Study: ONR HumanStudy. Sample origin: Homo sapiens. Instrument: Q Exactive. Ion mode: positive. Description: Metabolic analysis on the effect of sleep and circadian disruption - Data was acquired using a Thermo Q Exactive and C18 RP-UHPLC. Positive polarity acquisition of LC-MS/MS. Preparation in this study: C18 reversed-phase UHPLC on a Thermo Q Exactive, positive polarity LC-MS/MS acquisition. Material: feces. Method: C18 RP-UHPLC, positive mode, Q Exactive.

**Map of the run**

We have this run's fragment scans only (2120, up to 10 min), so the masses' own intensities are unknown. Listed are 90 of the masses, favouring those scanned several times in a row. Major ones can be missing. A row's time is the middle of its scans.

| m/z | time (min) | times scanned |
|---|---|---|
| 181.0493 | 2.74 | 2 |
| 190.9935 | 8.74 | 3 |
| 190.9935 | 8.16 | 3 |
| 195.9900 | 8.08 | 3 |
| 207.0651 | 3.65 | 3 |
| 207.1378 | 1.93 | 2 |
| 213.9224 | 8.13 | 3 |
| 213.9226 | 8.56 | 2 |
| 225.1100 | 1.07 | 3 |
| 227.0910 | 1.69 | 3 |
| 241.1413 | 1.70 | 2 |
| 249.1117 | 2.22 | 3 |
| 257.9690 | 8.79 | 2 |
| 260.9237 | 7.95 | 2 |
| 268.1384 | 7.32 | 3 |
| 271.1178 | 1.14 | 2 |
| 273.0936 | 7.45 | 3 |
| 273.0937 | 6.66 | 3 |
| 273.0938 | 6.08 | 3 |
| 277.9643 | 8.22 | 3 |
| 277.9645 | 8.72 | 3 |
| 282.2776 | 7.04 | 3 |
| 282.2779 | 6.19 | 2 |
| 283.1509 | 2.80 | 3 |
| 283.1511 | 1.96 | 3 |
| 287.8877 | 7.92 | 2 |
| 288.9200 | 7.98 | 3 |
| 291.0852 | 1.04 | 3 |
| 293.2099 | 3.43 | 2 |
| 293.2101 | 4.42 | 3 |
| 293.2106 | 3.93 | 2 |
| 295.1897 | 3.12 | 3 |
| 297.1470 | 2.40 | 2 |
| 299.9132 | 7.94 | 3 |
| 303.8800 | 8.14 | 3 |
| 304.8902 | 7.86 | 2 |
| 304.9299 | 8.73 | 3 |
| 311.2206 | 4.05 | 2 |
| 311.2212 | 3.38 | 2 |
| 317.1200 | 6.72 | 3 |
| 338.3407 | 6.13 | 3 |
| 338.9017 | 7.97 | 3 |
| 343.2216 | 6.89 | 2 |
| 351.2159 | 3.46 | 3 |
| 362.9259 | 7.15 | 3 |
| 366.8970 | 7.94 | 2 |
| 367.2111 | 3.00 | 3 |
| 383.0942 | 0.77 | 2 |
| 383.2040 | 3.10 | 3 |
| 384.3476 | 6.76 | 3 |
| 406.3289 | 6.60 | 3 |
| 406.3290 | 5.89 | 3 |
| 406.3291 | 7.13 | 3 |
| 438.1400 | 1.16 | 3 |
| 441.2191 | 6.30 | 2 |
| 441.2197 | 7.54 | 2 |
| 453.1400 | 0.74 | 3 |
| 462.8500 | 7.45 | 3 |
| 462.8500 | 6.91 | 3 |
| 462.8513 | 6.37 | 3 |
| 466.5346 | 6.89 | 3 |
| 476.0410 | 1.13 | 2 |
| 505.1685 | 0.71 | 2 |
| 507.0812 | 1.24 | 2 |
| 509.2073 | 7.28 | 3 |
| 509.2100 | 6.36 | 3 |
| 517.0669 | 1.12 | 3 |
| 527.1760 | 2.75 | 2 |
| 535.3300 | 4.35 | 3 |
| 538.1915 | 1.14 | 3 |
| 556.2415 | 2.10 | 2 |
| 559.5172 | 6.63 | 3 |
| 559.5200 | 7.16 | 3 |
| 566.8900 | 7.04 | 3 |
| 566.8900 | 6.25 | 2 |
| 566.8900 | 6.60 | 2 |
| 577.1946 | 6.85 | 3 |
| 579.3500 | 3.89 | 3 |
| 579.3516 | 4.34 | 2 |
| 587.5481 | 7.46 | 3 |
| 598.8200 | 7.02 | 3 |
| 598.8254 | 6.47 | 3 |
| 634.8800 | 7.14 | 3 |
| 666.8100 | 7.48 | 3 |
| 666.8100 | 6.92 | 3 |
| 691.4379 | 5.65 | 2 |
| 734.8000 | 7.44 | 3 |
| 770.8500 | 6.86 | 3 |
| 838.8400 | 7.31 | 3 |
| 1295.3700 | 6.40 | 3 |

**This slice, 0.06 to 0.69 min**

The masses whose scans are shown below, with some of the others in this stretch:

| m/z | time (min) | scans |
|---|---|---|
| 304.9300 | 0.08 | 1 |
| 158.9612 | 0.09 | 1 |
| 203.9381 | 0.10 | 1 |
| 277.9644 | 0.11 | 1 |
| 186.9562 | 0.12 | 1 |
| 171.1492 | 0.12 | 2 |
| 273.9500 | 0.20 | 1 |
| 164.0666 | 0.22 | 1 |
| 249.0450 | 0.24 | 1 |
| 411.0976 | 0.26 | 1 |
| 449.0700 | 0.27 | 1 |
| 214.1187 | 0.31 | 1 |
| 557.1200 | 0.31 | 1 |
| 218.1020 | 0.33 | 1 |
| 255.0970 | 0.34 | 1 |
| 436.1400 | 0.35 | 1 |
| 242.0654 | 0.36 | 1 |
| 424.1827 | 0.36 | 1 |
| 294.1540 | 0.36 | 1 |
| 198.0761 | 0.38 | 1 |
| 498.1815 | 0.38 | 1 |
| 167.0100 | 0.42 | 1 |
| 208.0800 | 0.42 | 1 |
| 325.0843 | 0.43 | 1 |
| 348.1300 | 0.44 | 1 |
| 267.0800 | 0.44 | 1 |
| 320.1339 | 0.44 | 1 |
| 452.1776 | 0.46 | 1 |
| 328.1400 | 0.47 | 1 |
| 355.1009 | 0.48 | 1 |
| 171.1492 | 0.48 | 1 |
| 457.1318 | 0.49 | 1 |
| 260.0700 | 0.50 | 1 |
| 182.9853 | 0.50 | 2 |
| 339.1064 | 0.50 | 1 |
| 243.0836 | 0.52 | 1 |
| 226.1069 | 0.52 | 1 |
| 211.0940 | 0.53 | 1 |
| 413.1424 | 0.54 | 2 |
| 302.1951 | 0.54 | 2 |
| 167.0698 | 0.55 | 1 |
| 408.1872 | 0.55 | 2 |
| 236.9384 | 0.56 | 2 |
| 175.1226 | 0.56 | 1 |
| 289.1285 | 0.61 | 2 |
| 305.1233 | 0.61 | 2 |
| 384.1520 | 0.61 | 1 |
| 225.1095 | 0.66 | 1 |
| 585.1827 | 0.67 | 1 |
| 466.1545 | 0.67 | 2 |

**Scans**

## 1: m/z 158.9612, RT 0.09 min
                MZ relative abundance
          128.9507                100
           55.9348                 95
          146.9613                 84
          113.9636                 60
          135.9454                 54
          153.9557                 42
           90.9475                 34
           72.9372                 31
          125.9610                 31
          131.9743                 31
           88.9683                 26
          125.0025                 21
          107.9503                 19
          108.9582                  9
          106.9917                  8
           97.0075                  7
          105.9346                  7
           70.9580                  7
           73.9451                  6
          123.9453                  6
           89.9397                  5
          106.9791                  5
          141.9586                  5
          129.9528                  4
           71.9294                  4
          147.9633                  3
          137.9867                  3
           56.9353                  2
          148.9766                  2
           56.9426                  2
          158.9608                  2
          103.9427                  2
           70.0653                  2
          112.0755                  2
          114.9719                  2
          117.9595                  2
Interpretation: Reads as inorganic or metal-containing ion.

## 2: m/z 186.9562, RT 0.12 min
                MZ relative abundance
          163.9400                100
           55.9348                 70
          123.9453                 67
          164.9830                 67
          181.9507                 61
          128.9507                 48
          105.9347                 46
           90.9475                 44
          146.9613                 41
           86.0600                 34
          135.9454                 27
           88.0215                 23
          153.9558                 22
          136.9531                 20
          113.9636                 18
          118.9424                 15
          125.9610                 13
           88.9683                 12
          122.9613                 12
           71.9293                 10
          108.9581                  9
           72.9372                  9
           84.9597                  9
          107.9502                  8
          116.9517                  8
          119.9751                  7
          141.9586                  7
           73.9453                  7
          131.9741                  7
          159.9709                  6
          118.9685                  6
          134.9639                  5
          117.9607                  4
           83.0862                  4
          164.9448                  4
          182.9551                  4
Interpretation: Reads as inorganic or metal-containing ion.

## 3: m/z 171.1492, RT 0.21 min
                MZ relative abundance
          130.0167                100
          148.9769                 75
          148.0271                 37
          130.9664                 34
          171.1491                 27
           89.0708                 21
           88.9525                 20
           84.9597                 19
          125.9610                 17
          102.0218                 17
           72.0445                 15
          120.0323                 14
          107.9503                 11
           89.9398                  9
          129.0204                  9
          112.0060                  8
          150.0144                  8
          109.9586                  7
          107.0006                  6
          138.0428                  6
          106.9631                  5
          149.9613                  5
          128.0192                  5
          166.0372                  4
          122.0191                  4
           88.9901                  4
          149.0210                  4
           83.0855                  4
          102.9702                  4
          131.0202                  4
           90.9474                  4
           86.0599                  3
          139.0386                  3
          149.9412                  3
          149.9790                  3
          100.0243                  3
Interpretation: Composition C9H19N2O+; not identified further. This scan alone may not settle the call. Much of the strong signal is not assigned to this ion.

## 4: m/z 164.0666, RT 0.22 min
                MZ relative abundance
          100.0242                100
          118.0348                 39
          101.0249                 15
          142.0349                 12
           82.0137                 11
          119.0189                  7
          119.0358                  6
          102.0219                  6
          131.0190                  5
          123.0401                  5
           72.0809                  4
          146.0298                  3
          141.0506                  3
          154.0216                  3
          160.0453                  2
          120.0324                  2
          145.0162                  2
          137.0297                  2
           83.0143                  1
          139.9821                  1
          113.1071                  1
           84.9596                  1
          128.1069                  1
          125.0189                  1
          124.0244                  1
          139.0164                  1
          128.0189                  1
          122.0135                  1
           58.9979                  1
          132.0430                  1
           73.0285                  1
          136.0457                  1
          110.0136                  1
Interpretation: Reads as magnesium adduct ion (MgC6H10N3O+).

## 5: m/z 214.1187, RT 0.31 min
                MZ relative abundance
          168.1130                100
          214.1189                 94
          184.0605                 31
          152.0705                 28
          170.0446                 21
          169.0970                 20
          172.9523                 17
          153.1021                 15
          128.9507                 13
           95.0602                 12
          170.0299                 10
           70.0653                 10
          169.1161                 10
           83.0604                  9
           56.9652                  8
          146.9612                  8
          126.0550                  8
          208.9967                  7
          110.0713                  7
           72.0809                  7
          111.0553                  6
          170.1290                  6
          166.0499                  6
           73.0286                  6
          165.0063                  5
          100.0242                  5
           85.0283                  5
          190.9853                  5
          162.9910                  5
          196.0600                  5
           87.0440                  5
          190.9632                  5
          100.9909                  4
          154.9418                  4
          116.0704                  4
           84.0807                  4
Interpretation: Likely formula C9H15N3O3 ([M+H]+, ion C9H16N3O3+). Class: Carboxylic acids and derivatives.
Possible structures for C9H15N3O3 [M+H]+ (probability):
CC(CO)NC(Cc1cnc[nH]1)C(=O)O, p=0.32
2-(3-hydroxypropylamino)-3-(1H-imidazol-5-yl)propanoic acid, O=C(O)C(Cc1cnc[nH]1)NCCCO, p=0.19
2-(2-hydroxypropylamino)-3-(1H-imidazol-5-yl)propanoic acid, CC(O)CNC(Cc1cnc[nH]1)C(=O)O, p=0.05
something else, p=0.44
Peaks:
70.0653 C4H8N+
72.0809 C4H10N+
73.0286 C3H5O2+
83.0604 C4H7N2+
84.0807 C5H10N+
85.0283 C4H5O2+
87.0440 C4H7O2+
95.0602 C5H7N2+
110.0713 C5H8N3+
111.0553 C5H7N2O+
116.0704 C5H10NO2+ (C4H6N2O lost)
126.0550 C6H8NO2+ (C3H8N2O lost)
152.0705 C8H10NO2+ (CH6N2O lost)
153.1021 C8H13N2O+ (CH3NO2 lost)
168.1130 C8H14N3O+ (CH2O2 lost)
169.0970 C8H13N2O2+ (CH3NO lost)
170.1290 C8H16N3O+ (CO2 lost)
214.1189 C9H16N3O3+ (precursor)

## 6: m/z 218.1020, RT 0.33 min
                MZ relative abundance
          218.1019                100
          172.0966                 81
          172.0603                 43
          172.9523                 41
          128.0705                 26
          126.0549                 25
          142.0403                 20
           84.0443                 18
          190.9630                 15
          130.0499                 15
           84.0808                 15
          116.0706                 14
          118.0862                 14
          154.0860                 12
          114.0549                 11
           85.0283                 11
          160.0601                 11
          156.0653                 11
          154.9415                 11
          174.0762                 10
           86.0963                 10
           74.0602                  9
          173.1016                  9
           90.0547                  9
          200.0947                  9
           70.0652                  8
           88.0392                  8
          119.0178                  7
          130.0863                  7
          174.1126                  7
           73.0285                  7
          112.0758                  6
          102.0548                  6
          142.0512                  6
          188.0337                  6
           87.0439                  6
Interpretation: Likely formula C9H15NO5 ([M+H]+, ion C9H16NO5+).
Possible structures for C9H15NO5 [M+H]+ (probability):
CCC(C(=O)O)N1CC(O)CC1C(=O)O, p=0.22
something else, p=0.78
Peaks:
70.0652 C4H8N+
73.0285 C3H5O2+
74.0602 C3H8NO+
84.0443 C4H6NO+
84.0808 C5H10N+
85.0283 C4H5O2+
86.0963 C5H12N+
87.0439 C4H7O2+
88.0392 C3H6NO2+
90.0547 C3H8NO2+
102.0548 C4H8NO2+
112.0758 C6H10NO+
114.0549 C5H8NO2+
116.0706 C5H10NO2+
118.0862 C5H12NO2+
126.0549 C6H8NO2+ (C3H8O3 lost)
128.0705 C6H10NO2+ (C3H6O3 lost)
130.0499 C5H8NO3+ (C4H8O2 lost)
130.0863 C6H12NO2+ (C3H4O3 lost)
154.0860 C8H12NO2+ (CH2O2 + H2O lost)
156.0653 C7H10NO3+ (C2H6O2 lost)
160.0601 C6H10NO4+ (C3H6O lost)
172.0603 C7H10NO4+ (C2H6O lost)
172.0966 C8H14NO3+ (CH2O2 lost)
174.0762 C7H12NO4+ (C2H4O lost)
174.1126 C8H16NO3+ (CO2 lost)
218.1019 C9H16NO5+ (precursor)

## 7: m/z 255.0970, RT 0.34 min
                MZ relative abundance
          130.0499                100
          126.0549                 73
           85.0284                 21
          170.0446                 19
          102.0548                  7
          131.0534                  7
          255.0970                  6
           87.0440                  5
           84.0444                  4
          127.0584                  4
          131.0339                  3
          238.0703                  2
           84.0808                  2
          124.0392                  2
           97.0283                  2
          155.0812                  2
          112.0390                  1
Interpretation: Composition C11H15N2O5+; not identified further. Class: Carboxylic acids and derivatives.
Peaks:
84.0444 C4H6NO+
85.0284 C4H5O2+
87.0440 C4H7O2+
102.0548 C4H8NO2+
126.0549 C6H8NO2+
130.0499 C5H8NO3+
170.0446 C7H8NO4+ (C4H7NO lost)
255.0970 C11H15N2O5+ (precursor)

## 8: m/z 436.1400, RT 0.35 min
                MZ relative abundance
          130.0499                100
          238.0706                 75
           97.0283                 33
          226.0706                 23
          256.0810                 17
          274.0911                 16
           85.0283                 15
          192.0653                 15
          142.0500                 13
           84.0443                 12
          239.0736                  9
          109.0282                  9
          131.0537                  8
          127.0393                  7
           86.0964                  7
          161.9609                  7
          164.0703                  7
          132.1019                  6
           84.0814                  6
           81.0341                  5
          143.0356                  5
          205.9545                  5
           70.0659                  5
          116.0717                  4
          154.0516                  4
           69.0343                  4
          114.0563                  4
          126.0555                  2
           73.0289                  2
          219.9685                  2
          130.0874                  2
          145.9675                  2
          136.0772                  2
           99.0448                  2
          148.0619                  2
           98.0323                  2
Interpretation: Composition C17H26NO12+; not identified further.
Peaks:
69.0343 C4H5O+
70.0659 C4H8N+
81.0341 C5H5O+
84.0443 C4H6NO+
84.0814 C5H10N+
85.0283 C4H5O2+
86.0964 C5H12N+
97.0283 C5H5O2+
109.0282 C6H5O2+
116.0717 C5H10NO2+
127.0393 C6H7O3+
130.0499 C5H8NO3+
132.1019 C6H14NO2+
142.0500 C6H8NO3+
164.0703 C9H10NO2+
192.0653 C10H10NO3+
226.0706 C10H12NO5+
238.0706 C11H12NO5+
256.0810 C11H14NO6+
274.0911 C11H16NO7+

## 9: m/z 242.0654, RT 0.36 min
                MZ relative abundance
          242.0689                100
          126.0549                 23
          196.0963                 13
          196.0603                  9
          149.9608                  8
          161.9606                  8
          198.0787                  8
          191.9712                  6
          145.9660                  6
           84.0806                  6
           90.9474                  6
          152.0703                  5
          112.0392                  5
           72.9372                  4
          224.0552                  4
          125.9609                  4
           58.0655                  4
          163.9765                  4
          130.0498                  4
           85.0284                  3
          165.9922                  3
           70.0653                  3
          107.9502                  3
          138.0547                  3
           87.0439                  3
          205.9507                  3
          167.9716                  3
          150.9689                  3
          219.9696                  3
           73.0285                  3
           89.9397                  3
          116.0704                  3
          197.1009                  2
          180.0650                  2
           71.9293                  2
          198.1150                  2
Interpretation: Precursor loses H2O to 224.0552, CH2O2 to 196.0603. By mass alone: 130.0498 C5H8NO3+, 116.0704 C5H10NO2+, 112.0392 C5H6NO2+, 87.0439 C4H7O2+, 85.0284 C4H5O2+, 84.0806 C5H10N+, 73.0285 C3H5O2+, 70.0653 C4H8N+, 58.0655 C3H8N+. Commonly read as 84.0806 (lysine or pipecolate immonium), though other structures fit. Formula: undetermined. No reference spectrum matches.

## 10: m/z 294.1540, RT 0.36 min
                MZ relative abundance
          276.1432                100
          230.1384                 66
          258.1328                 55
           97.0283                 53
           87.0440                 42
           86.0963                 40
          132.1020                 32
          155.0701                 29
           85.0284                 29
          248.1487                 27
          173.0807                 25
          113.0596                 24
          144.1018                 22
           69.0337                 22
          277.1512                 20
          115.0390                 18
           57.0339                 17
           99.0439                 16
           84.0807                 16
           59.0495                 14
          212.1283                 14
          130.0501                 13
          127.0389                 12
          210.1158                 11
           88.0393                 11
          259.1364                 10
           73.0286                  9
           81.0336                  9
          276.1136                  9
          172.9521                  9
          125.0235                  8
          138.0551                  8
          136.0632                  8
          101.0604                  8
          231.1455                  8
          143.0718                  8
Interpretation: Likely formula C12H23NO7 ([M+H]+, ion C12H24NO7+).
Possible structures for C12H23NO7 [M+H]+ (probability):
CC(C)CC(NCC(=O)C(O)C(O)C(O)CO)C(=O)O, p=0.05
CC(C)(C)C(N)C(=O)OCC(=O)C(O)C(O)C(O)CO, p=0.05
something else, p=0.90
Peaks:
57.0339 C3H5O+
59.0495 C3H7O+
69.0337 C4H5O+
73.0286 C3H5O2+
81.0336 C5H5O+
84.0807 C5H10N+
85.0284 C4H5O2+
86.0963 C5H12N+
87.0440 C4H7O2+
88.0393 C3H6NO2+
97.0283 C5H5O2+
99.0439 C5H7O2+
101.0604 C5H9O2+
113.0596 C6H9O2+
115.0390 C5H7O3+
125.0235 C6H5O3+
127.0389 C6H7O3+
130.0501 C5H8NO3+
132.1020 C6H14NO2+
138.0551 C7H8NO2+
144.1018 C7H14NO2+
155.0701 C8H11O3+
173.0807 C8H13O4+
212.1283 C11H18NO3+
230.1384 C11H20NO4+ (CH2O2 + H2O lost)
248.1487 C11H22NO5+ (CH2O2 lost)
258.1328 C12H20NO5+ (2 H2O lost)
276.1432 C12H22NO6+ (H2O lost)

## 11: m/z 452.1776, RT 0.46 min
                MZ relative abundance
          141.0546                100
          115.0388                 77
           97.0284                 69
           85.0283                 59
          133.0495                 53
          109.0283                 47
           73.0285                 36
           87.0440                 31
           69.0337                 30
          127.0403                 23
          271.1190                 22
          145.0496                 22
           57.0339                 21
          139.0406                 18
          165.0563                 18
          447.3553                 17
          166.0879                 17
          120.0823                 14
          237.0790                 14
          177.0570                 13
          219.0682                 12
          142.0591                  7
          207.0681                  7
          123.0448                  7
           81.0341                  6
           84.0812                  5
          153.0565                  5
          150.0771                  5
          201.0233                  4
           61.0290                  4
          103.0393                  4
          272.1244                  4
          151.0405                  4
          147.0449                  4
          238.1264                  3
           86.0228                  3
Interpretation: Composition C18H30NO12+; not identified further.
Peaks:
57.0339 C3H5O+
61.0290 C2H5O2+
69.0337 C4H5O+
73.0285 C3H5O2+
81.0341 C5H5O+
85.0283 C4H5O2+
87.0440 C4H7O2+
97.0284 C5H5O2+
103.0393 C4H7O3+
109.0283 C6H5O2+
115.0388 C5H7O3+
123.0448 C7H7O2+
133.0495 C5H9O4+
141.0546 C7H9O3+
145.0496 C6H9O4+
150.0771 C5H12NO4+
271.1190 C13H19O6+

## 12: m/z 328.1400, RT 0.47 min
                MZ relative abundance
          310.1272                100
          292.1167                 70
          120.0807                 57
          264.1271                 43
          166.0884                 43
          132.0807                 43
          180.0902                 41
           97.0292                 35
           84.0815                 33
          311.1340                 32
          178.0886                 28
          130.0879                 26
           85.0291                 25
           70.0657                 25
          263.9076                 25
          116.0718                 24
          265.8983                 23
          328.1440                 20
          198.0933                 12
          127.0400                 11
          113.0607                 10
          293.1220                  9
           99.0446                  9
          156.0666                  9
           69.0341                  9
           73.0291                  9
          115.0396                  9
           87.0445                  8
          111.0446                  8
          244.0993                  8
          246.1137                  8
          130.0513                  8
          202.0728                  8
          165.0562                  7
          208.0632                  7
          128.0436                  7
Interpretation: Likely formula C15H21NO7 ([M+H]+, ion C15H22NO7+).
Peaks:
69.0341 C4H5O+
70.0657 C4H8N+
73.0291 C3H5O2+
84.0815 C5H10N+
85.0291 C4H5O2+
87.0445 C4H7O2+
97.0292 C5H5O2+
99.0446 C5H7O2+
111.0446 C6H7O2+
113.0607 C6H9O2+
115.0396 C5H7O3+
116.0718 C5H10NO2+
120.0807 C8H10N+
127.0400 C6H7O3+
132.0807 C9H10N+
156.0666 C7H10NO3+
246.1137 C14H16NO3+
292.1167 C15H18NO5+ (2 H2O lost)
310.1272 C15H20NO6+ (H2O lost)

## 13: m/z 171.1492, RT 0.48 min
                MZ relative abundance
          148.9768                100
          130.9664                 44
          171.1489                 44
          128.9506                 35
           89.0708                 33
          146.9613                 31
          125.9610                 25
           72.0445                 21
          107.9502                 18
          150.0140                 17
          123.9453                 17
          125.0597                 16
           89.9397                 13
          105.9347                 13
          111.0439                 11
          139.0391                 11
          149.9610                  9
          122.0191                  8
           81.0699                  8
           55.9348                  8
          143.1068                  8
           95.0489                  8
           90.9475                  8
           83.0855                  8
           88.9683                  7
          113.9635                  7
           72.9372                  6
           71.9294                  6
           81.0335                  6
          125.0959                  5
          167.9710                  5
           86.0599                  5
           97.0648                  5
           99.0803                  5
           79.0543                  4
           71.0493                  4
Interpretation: Ion formula probably C9H19N2O+. Much of the strong signal is not assigned to this ion.

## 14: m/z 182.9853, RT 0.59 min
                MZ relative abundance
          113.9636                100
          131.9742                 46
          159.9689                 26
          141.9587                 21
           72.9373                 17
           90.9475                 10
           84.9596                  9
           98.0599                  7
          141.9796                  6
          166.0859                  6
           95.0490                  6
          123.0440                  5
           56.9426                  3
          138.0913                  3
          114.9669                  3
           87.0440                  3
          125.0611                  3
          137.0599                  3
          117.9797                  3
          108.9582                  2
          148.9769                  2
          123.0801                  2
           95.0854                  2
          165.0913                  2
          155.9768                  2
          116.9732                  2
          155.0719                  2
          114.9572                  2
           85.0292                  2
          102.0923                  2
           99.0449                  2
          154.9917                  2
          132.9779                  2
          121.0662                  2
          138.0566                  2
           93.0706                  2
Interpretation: Reads as inorganic or metal-containing ion.

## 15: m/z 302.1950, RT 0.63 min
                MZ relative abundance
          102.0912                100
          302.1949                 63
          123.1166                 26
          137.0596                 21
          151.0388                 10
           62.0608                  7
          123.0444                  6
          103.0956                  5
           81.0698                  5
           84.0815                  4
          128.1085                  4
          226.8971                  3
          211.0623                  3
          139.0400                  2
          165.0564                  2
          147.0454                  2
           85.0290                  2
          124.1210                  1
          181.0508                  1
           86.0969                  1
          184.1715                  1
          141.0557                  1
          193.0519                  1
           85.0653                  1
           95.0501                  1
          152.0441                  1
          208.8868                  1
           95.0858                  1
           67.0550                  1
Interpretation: [M+H]+ of C15H27NO5; best candidate, uncertain: CC1(C)CC(OC(=O)CCC(=O)O)CC(C)(C)N1CCO.
Possible structures for C15H27NO5 [M+H]+ (probability):
CC1(C)CC(OC(=O)CCC(=O)O)CC(C)(C)N1CCO, p=0.62
CC1(C)CC(O)CC(C)(C)N1CCOC(=O)CCC(=O)O, p=0.05
CCON1C(C)(C)CC(OC(=O)CCC(=O)O)CC1(C)C, p=0.04
CC(O)N1C(C)(C)CC(OC(=O)CCC(=O)O)CC1(C)C, p=0.03
something else, p=0.26
Peaks:
62.0608 C2H8NO+
81.0698 C6H9+
84.0815 C5H10N+
102.0912 C5H12NO+
123.0444 C7H7O2+
123.1166 C9H15+
137.0596 C8H9O2+
151.0388 C8H7O3+
302.1949 C15H28NO5+ (precursor)

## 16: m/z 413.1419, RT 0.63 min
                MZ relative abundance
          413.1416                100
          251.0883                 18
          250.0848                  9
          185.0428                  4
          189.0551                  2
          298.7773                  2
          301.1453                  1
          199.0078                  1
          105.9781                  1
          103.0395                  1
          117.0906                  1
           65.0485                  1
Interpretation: Tentatively COc1cc(CC(O)CO)cc(OC)c1OC1OC(CO)C(O)C(O)C1O or a related isomer (C17H26O10, [M+Na]+).
Peaks:
103.0395 C4H7O3+
117.0906 C6H13O2+
189.0551 C11H9O3+
251.0883 C11H16NaO5+
413.1416 C17H26NaO10+ (precursor)

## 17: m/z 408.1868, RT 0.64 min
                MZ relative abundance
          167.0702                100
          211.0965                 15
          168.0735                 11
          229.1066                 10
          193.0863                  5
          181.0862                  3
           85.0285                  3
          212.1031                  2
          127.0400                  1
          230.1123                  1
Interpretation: Appears at about the same time as scan 16, and together they fit one molecule, C17H26O10, as [M+Na]+ there and [M+NH4]+ here. Tentatively COc1cc(CC(O)CO)cc(OC)c1OC1OC(CO)C(O)C(O)C1O or a related isomer (C17H26O10, [M+NH4]+).
Peaks:
167.0702 C9H11O3+
193.0863 C11H13O3+
211.0965 C11H15O4+
229.1066 C11H17O5+

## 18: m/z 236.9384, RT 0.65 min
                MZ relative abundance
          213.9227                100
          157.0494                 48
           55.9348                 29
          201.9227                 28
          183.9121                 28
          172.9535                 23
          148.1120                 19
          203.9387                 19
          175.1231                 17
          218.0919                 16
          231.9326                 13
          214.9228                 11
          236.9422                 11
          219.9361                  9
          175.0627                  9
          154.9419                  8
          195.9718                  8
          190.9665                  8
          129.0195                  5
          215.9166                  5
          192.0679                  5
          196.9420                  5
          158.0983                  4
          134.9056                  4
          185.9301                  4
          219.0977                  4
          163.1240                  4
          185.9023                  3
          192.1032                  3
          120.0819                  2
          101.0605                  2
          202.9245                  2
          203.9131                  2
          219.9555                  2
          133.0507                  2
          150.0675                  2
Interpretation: Reads as inorganic or metal-containing ion.

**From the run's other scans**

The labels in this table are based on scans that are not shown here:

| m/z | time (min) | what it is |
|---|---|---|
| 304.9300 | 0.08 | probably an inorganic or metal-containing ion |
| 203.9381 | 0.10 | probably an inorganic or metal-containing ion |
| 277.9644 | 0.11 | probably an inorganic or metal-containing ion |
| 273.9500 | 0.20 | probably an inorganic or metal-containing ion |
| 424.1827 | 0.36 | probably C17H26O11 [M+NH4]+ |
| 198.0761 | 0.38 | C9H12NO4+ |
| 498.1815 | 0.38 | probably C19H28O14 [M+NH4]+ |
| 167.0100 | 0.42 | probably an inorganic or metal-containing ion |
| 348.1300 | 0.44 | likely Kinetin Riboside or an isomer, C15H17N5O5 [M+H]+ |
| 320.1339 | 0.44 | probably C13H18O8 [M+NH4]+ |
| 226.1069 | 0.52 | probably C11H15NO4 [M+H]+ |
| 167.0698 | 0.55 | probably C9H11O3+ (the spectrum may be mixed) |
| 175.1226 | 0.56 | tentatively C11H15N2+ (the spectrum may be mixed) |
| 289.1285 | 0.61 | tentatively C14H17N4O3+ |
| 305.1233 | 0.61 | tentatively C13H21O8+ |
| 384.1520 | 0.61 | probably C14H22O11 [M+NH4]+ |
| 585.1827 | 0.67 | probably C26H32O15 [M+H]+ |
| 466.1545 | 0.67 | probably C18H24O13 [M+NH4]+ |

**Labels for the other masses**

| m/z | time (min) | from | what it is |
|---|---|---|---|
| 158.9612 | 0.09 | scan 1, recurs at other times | probably an inorganic or metal-containing ion (perhaps background, or a peak's tail) |
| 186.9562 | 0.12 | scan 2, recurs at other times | probably an inorganic or metal-containing ion (perhaps background, or a peak's tail) |
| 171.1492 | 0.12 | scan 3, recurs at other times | probably C9H19N2O+ (the spectrum may be mixed) (perhaps background, or a peak's tail) |
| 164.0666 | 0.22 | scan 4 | probably a magnesium adduct ion |
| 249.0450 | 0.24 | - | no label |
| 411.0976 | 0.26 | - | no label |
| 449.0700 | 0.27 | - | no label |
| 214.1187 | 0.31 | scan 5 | probably C9H15N3O3 [M+H]+ |
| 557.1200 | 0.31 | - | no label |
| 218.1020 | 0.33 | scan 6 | probably C9H15NO5 [M+H]+ |
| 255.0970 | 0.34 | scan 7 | C11H15N2O5+ |
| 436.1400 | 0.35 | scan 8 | C17H26NO12+ |
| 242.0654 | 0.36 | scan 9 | no label |
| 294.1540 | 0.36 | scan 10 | probably C12H23NO7 [M+H]+ |
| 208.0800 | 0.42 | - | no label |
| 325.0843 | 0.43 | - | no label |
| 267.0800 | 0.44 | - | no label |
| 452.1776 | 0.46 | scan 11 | C18H30NO12+ |
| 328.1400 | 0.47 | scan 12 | probably C15H21NO7 [M+H]+ |
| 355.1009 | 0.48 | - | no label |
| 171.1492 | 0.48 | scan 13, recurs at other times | tentatively C9H19N2O+ (the spectrum may be mixed) (perhaps background, or a peak's tail) |
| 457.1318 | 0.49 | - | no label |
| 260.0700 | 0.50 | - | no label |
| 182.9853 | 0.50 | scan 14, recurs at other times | probably an inorganic or metal-containing ion (perhaps background, or a peak's tail) |
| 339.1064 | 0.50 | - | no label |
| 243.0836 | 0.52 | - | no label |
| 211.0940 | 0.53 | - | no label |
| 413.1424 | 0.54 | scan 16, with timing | probably [M+Na]+ of the molecule that gives 408.1872 (tentatively COc1cc(CC(O)CO)cc(OC)c1OC1OC(CO)C(O)C(O)C1O or an isomer) |
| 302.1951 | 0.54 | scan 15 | tentatively CC1(C)CC(OC(=O)CCC(=O)O)CC(C)(C)N1CCO, C15H27NO5 [M+H]+, usually a lab contaminant |
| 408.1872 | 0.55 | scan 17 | tentatively COc1cc(CC(O)CO)cc(OC)c1OC1OC(CO)C(O)C(O)C1O or an isomer, C17H26O10 [M+NH4]+ |
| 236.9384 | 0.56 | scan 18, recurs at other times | probably an inorganic or metal-containing ion (perhaps background, or a peak's tail) |
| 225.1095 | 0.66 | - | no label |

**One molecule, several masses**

- At 0.55 min, 2 masses probably come from one molecule, tentatively COc1cc(CC(O)CO)cc(OC)c1OC1OC(CO)C(O)C(O)C1O or an isomer (C17H26O10): 408.1872 [M+NH4]+ and 413.1424 [M+Na]+.